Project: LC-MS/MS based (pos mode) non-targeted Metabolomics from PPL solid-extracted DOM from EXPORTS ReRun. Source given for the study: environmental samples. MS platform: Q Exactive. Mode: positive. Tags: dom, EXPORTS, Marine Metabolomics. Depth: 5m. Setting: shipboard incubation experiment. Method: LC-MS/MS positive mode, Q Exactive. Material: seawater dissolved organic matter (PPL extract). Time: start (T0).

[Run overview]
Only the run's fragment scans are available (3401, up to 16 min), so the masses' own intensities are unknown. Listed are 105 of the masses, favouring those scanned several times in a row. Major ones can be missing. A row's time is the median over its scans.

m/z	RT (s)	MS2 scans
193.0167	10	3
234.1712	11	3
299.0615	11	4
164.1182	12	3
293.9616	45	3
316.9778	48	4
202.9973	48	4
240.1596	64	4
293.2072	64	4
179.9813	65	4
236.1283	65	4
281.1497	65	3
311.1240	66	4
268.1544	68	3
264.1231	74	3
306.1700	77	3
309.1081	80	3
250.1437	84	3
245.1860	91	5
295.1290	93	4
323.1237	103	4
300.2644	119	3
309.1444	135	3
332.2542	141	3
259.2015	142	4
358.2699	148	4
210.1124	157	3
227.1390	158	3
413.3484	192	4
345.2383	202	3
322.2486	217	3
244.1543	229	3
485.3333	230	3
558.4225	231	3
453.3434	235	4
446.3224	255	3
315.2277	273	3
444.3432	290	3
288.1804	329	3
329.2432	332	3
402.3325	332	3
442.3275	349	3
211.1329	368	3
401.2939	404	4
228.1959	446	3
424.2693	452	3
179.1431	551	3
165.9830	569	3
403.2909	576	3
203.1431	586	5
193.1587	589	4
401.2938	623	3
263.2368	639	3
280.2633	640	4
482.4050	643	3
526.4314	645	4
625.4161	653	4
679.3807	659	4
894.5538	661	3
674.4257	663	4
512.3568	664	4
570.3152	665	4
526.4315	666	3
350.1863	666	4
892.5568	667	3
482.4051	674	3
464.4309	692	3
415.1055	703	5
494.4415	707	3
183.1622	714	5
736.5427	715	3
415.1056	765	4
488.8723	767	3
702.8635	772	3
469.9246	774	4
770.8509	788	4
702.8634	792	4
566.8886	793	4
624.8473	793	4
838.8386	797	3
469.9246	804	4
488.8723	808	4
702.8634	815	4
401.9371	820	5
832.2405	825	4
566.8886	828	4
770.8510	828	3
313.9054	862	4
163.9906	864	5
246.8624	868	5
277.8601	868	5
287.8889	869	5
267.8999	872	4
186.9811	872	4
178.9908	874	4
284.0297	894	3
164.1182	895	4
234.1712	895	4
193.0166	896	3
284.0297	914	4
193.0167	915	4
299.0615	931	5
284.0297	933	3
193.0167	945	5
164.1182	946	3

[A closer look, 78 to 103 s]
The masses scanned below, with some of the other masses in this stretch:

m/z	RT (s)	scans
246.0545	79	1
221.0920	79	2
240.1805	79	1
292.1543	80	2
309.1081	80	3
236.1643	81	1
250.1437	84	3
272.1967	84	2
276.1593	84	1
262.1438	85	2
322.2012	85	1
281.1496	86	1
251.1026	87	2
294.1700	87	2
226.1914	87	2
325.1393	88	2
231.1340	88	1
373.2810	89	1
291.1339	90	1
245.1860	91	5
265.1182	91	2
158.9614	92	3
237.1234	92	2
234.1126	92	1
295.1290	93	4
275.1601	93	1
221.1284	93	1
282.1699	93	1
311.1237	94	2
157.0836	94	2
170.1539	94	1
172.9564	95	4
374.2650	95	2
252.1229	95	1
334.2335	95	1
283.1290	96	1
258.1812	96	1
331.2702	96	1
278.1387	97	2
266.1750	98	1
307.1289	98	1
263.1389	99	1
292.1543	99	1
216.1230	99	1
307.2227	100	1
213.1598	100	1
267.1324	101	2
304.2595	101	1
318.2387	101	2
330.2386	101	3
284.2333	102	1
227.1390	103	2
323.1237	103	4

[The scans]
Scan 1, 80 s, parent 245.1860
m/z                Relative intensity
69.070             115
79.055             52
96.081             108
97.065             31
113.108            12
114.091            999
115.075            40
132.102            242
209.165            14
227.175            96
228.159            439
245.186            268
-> Mass differences fit NH3 to 228.159. Tentatively N-(6-aminohexanoyl)-6-aminohexanoic acid, NCCCCCC(=O)NCCCCCC(=O)O (C12H24N2O3, [M+H]+). Estimated probability 0.59.
Ranked candidates for C12H24N2O3 [M+H]+:
- N-(6-aminohexanoyl)-6-aminohexanoic acid, NCCCCCC(=O)NCCCCCC(=O)O, p=0.59
- other, p=0.41

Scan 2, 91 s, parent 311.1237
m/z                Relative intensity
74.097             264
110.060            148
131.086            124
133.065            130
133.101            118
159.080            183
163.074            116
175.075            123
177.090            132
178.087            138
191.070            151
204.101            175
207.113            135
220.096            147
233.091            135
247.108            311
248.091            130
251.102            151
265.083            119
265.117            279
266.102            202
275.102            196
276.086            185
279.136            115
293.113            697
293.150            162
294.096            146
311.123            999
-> Mass differences fit 2 H2O to 275.102, C2H6O to 265.083, CH2O2 + H2O to 247.108. Ion C14H19N2O6+, likely [M+H]+ of C14H18N2O6; structure open.

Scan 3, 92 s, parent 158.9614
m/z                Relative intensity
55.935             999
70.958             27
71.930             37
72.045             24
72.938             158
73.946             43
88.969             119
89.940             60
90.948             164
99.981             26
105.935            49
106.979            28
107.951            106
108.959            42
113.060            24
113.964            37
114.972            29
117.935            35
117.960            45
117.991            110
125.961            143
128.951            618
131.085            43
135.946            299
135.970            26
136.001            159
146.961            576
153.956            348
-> Reads as salt cluster ion. Estimated probability 0.80.

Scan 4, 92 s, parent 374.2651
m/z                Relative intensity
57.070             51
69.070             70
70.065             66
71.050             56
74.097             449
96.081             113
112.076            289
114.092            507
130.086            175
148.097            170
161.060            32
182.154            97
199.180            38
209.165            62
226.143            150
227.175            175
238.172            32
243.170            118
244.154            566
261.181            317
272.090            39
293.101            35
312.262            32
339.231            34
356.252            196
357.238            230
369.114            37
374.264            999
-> Assigned product ions: 261.181 C12H25N2O4+, 114.092 C6H12NO+, 112.076 C6H10NO+, 74.097 C4H12N+. Ion C18H36N3O5+, likely [M+H]+ of C18H35N3O5; structure open. Estimated probability 0.98.
Ranked candidates for C18H35N3O5 [M+H]+:
- 6-amino-7-(6-aminohexanoylamino)dodecanedioic acid, NCCCCCC(=O)NC(CCCCC(=O)O)C(N)CCCCC(=O)O, p=0.12
- NCCCCCC(=O)NCCCCCC(=O)NCCCC(O)CC(=O)O (in silico), p=0.06
- other, p=0.82

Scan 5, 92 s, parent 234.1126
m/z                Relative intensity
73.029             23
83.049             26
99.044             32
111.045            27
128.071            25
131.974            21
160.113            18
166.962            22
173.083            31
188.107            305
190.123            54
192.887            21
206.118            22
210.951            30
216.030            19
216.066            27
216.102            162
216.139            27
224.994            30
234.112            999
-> The ion is C13H16NO3+. Estimated probability 1.00.

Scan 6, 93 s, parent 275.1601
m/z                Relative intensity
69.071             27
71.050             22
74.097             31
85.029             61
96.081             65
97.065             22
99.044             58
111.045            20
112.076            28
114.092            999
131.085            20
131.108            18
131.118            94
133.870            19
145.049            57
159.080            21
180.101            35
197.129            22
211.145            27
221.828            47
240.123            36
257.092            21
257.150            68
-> Assigned ions: 257.150 C12H21N2O4+, 131.118 C6H15N2O+, 114.092 C6H12NO+, 99.044 C5H7O2+, 96.081 C6H10N+, 85.029 C4H5O2+. Tentatively CC(=O)NCCCCNC(CCCC(=O)O)C(=O)O or a related isomer (C12H22N2O5, [M+H]+). Estimated probability 0.60.
Ranked candidates for C12H22N2O5 [M+H]+:
- CC(=O)NCCCCNC(CCCC(=O)O)C(=O)O, p=0.34
- 2-(6-aminohexanoylamino)hexanedioic acid, NCCCCCC(=O)NC(CCCC(=O)O)C(=O)O, p=0.14
- other, p=0.52

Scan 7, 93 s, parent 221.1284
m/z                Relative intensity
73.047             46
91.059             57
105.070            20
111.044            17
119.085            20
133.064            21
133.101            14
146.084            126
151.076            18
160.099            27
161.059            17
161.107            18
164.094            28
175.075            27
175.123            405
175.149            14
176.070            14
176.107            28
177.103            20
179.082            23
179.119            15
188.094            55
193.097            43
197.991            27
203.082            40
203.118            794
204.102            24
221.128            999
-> Mass differences fit H2O to 203.118, CH2O2 to 175.123. Ion C12H17N2O2+, likely [M+H]+ of C12H16N2O2; structure open. Estimated probability 0.74.

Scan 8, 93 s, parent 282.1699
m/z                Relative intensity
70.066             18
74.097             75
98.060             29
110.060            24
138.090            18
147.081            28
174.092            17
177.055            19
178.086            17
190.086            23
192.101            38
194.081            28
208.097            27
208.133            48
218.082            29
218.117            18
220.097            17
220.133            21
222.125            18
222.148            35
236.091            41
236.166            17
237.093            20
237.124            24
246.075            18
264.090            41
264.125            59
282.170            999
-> Mass differences fit CH2O2 to 236.166. Fragments: 208.133 C12H18NO2+, 192.101 C11H14NO2+, 74.097 C4H12N+. The ion is C15H24NO4+.

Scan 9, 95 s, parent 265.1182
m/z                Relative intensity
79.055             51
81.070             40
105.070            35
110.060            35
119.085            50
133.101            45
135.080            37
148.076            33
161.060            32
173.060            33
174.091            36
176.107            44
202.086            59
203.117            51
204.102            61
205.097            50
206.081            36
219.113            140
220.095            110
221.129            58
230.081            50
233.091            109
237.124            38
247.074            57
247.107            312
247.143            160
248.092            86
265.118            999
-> Mass differences fit NH3 to 248.092, H2O + NH3 to 230.081, CO2 to 221.129, CH2O2 to 219.113. The ion is C13H17N2O4+. Estimated probability 0.99.

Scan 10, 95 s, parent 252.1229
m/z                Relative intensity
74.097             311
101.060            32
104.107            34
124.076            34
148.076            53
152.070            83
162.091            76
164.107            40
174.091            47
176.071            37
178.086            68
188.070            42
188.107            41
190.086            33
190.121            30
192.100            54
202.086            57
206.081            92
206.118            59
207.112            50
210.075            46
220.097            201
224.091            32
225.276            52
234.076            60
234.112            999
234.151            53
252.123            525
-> Mass differences fit H2O to 234.112, CH4O to 220.097. Ion C13H18NO4+, likely [M+H]+ of C13H17NO4; structure open. Estimated probability 0.88.

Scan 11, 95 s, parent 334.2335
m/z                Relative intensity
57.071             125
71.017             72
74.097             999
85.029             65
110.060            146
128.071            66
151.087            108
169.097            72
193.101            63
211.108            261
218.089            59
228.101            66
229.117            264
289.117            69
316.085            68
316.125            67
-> Low-mass fragments fit 128.071 C6H10NO2+, 110.060 C6H8NO+, 85.029 C4H5O2+, 74.097 C4H12N+, 57.071 C4H9+. Tentative formulas, best first: C15H32N3O5+, score 0.28. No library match.

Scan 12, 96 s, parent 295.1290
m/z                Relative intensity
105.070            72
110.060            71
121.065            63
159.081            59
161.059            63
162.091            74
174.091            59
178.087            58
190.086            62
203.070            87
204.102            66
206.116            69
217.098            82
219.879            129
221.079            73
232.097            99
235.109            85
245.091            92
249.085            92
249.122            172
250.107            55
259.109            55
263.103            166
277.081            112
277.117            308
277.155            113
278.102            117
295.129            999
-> Mass differences fit NH3 to 278.102, CH4O to 263.103, 2 H2O to 259.109, C2H4O2 to 235.109. Ion C14H19N2O5+, likely [M+H]+ of C14H18N2O5; structure open. A better scan would help confirm this. Estimated probability 0.80.

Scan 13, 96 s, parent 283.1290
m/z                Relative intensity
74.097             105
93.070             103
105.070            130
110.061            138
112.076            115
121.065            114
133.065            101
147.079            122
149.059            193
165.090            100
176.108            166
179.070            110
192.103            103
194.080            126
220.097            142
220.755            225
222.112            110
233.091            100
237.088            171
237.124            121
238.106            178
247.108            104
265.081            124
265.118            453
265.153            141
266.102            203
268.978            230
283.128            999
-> Mass differences fit NH3 to 266.102, 2 H2O to 247.108, CH2O2 to 237.124, C2H6O to 237.088. Fragment formulas: 266.102 C13H16NO5+, 237.088 C11H13N2O4+, 176.108 C11H14NO+, 149.059 C9H9O2+. Ion formula probably C13H19N2O5+. Estimated probability 0.81.

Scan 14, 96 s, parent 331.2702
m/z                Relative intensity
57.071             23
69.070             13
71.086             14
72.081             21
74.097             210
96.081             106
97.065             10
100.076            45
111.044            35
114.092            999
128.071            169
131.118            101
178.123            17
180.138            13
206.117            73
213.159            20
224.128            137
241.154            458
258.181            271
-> Ion formula probably C16H35N4O3+. This ion alone may not settle the call. Estimated probability 0.71.

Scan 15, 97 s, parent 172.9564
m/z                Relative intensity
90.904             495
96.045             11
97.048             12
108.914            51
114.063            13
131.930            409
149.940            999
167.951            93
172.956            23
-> Reads as inorganic or metal-containing ion. Estimated probability 0.80.

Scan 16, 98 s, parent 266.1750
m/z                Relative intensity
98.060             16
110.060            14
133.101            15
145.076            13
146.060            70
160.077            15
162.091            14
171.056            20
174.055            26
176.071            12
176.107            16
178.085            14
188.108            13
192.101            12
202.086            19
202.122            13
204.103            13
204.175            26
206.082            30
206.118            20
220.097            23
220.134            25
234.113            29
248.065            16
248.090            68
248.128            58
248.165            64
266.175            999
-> Mass differences fit H2O to 248.165, C2H6O to 220.134. Peaks explained: 248.165 C15H22NO2+, 220.134 C13H18NO2+, 204.175 C14H22N+, 146.060 C9H8NO+. Ion formula probably C15H24NO3+.

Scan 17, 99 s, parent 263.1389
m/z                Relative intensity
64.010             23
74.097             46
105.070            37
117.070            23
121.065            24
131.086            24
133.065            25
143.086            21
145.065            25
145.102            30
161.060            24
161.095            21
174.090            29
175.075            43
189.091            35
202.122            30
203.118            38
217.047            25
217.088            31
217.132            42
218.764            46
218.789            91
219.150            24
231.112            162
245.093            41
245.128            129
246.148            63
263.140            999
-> Mass differences fit H2O to 245.128, CH4O to 231.112, CO2 to 219.150, C2H4O2 to 203.118. Peaks explained: 245.128 C14H17N2O2+, 203.118 C12H15N2O+, 175.075 C11H11O2+, 74.097 C4H12N+. The ion is C14H19N2O3+. Estimated probability 0.98.

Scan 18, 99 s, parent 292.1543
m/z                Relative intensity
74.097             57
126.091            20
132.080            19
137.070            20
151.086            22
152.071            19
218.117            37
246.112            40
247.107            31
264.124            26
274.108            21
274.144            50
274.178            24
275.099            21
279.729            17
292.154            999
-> Mass differences fit H2O to 274.144, C2H4 to 264.124, C2H6O to 246.112. Fragment formulas: 274.144 C16H20NO3+, 74.097 C4H12N+. Ion C16H22NO4+, likely [M+H]+ of C16H21NO4; structure open. Estimated probability 0.84.

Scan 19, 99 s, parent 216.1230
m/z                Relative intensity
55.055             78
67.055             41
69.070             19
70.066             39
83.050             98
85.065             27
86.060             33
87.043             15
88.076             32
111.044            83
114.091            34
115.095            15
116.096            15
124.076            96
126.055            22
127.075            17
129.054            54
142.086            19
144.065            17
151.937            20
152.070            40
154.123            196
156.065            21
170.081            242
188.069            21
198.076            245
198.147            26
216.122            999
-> Mass differences fit C2H6O to 170.081, C6H10O4 to 70.066. Low-mass fragments fit 154.123 C9H16NO+, 124.076 C7H10NO+, 111.044 C6H7O2+, 83.050 C5H7O+, 55.055 C4H7+. No confident formula. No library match.

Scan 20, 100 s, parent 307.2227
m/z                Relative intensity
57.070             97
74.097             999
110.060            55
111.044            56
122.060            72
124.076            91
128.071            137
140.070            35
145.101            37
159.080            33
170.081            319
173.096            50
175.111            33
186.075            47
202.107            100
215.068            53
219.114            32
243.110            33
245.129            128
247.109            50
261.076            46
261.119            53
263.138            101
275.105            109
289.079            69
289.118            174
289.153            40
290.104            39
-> Low-mass fragments fit 74.097 C4H12N+, 57.070 C4H9+. Tentative formulas, best first: C14H31N2O5+, score 0.08. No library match.

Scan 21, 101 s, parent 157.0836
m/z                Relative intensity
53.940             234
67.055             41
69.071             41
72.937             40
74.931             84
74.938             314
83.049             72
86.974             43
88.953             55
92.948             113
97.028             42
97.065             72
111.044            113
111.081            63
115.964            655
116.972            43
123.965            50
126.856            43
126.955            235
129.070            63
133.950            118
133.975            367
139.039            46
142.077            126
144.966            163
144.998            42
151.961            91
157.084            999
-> Low-mass fragments fit 111.044 C6H7O2+, 97.028 C5H5O2+, 83.049 C5H7O+. No confident formula. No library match.

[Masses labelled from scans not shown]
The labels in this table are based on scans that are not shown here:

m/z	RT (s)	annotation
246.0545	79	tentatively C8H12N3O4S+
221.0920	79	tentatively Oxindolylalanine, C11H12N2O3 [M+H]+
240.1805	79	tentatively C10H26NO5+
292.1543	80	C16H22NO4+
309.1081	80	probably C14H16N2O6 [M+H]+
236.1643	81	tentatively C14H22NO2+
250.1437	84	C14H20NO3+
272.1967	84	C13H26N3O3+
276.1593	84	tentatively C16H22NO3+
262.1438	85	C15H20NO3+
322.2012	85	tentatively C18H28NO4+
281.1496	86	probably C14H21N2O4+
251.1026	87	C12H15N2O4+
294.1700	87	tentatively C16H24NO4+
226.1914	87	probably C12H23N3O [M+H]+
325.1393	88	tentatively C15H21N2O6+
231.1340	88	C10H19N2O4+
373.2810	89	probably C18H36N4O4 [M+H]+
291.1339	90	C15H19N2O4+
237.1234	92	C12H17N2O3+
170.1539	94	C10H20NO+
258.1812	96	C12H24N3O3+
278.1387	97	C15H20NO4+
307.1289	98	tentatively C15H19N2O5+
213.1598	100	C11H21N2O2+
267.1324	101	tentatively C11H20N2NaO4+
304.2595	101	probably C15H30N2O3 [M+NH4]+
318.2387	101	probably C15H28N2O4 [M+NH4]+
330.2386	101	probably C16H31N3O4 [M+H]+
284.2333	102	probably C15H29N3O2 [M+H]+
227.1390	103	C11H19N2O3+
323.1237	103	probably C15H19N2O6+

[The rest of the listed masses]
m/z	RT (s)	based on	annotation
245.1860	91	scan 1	tentatively N-(6-aminohexanoyl)-6-aminohexanoic acid, C12H24N2O3 [M+H]+, usually a lab contaminant
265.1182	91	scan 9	C13H17N2O4+
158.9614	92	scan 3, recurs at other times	probably a salt cluster ion (perhaps background, or a peak's tail)
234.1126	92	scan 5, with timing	probably [M+H-H2O]+ of the molecule that gives 252.1229 (C13H17NO4)
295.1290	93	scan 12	probably C14H18N2O5 [M+H]+
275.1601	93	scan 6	tentatively CC(=O)NCCCCNC(CCCC(=O)O)C(=O)O or an isomer, C12H22N2O5 [M+H]+
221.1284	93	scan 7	probably C12H16N2O2 [M+H]+
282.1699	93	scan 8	probably C15H24NO4+
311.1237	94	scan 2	probably C14H18N2O6 [M+H]+
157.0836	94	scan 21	unknown
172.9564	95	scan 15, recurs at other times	probably an inorganic or metal-containing ion (perhaps background, or a peak's tail)
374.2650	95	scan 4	probably C18H35N3O5 [M+H]+
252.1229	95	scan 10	probably C13H17NO4 [M+H]+
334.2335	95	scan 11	unknown
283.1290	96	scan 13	tentatively C13H19N2O5+
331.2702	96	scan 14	tentatively C16H35N4O3+
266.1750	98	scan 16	tentatively C15H24NO3+
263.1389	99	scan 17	C14H19N2O3+
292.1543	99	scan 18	probably C16H21NO4 [M+H]+
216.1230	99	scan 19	unknown
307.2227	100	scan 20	unknown

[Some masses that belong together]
- At 95 s, 2 masses probably come from one molecule, C13H17NO4: 252.1229 [M+H]+ and 234.1126 [M+H-H2O]+.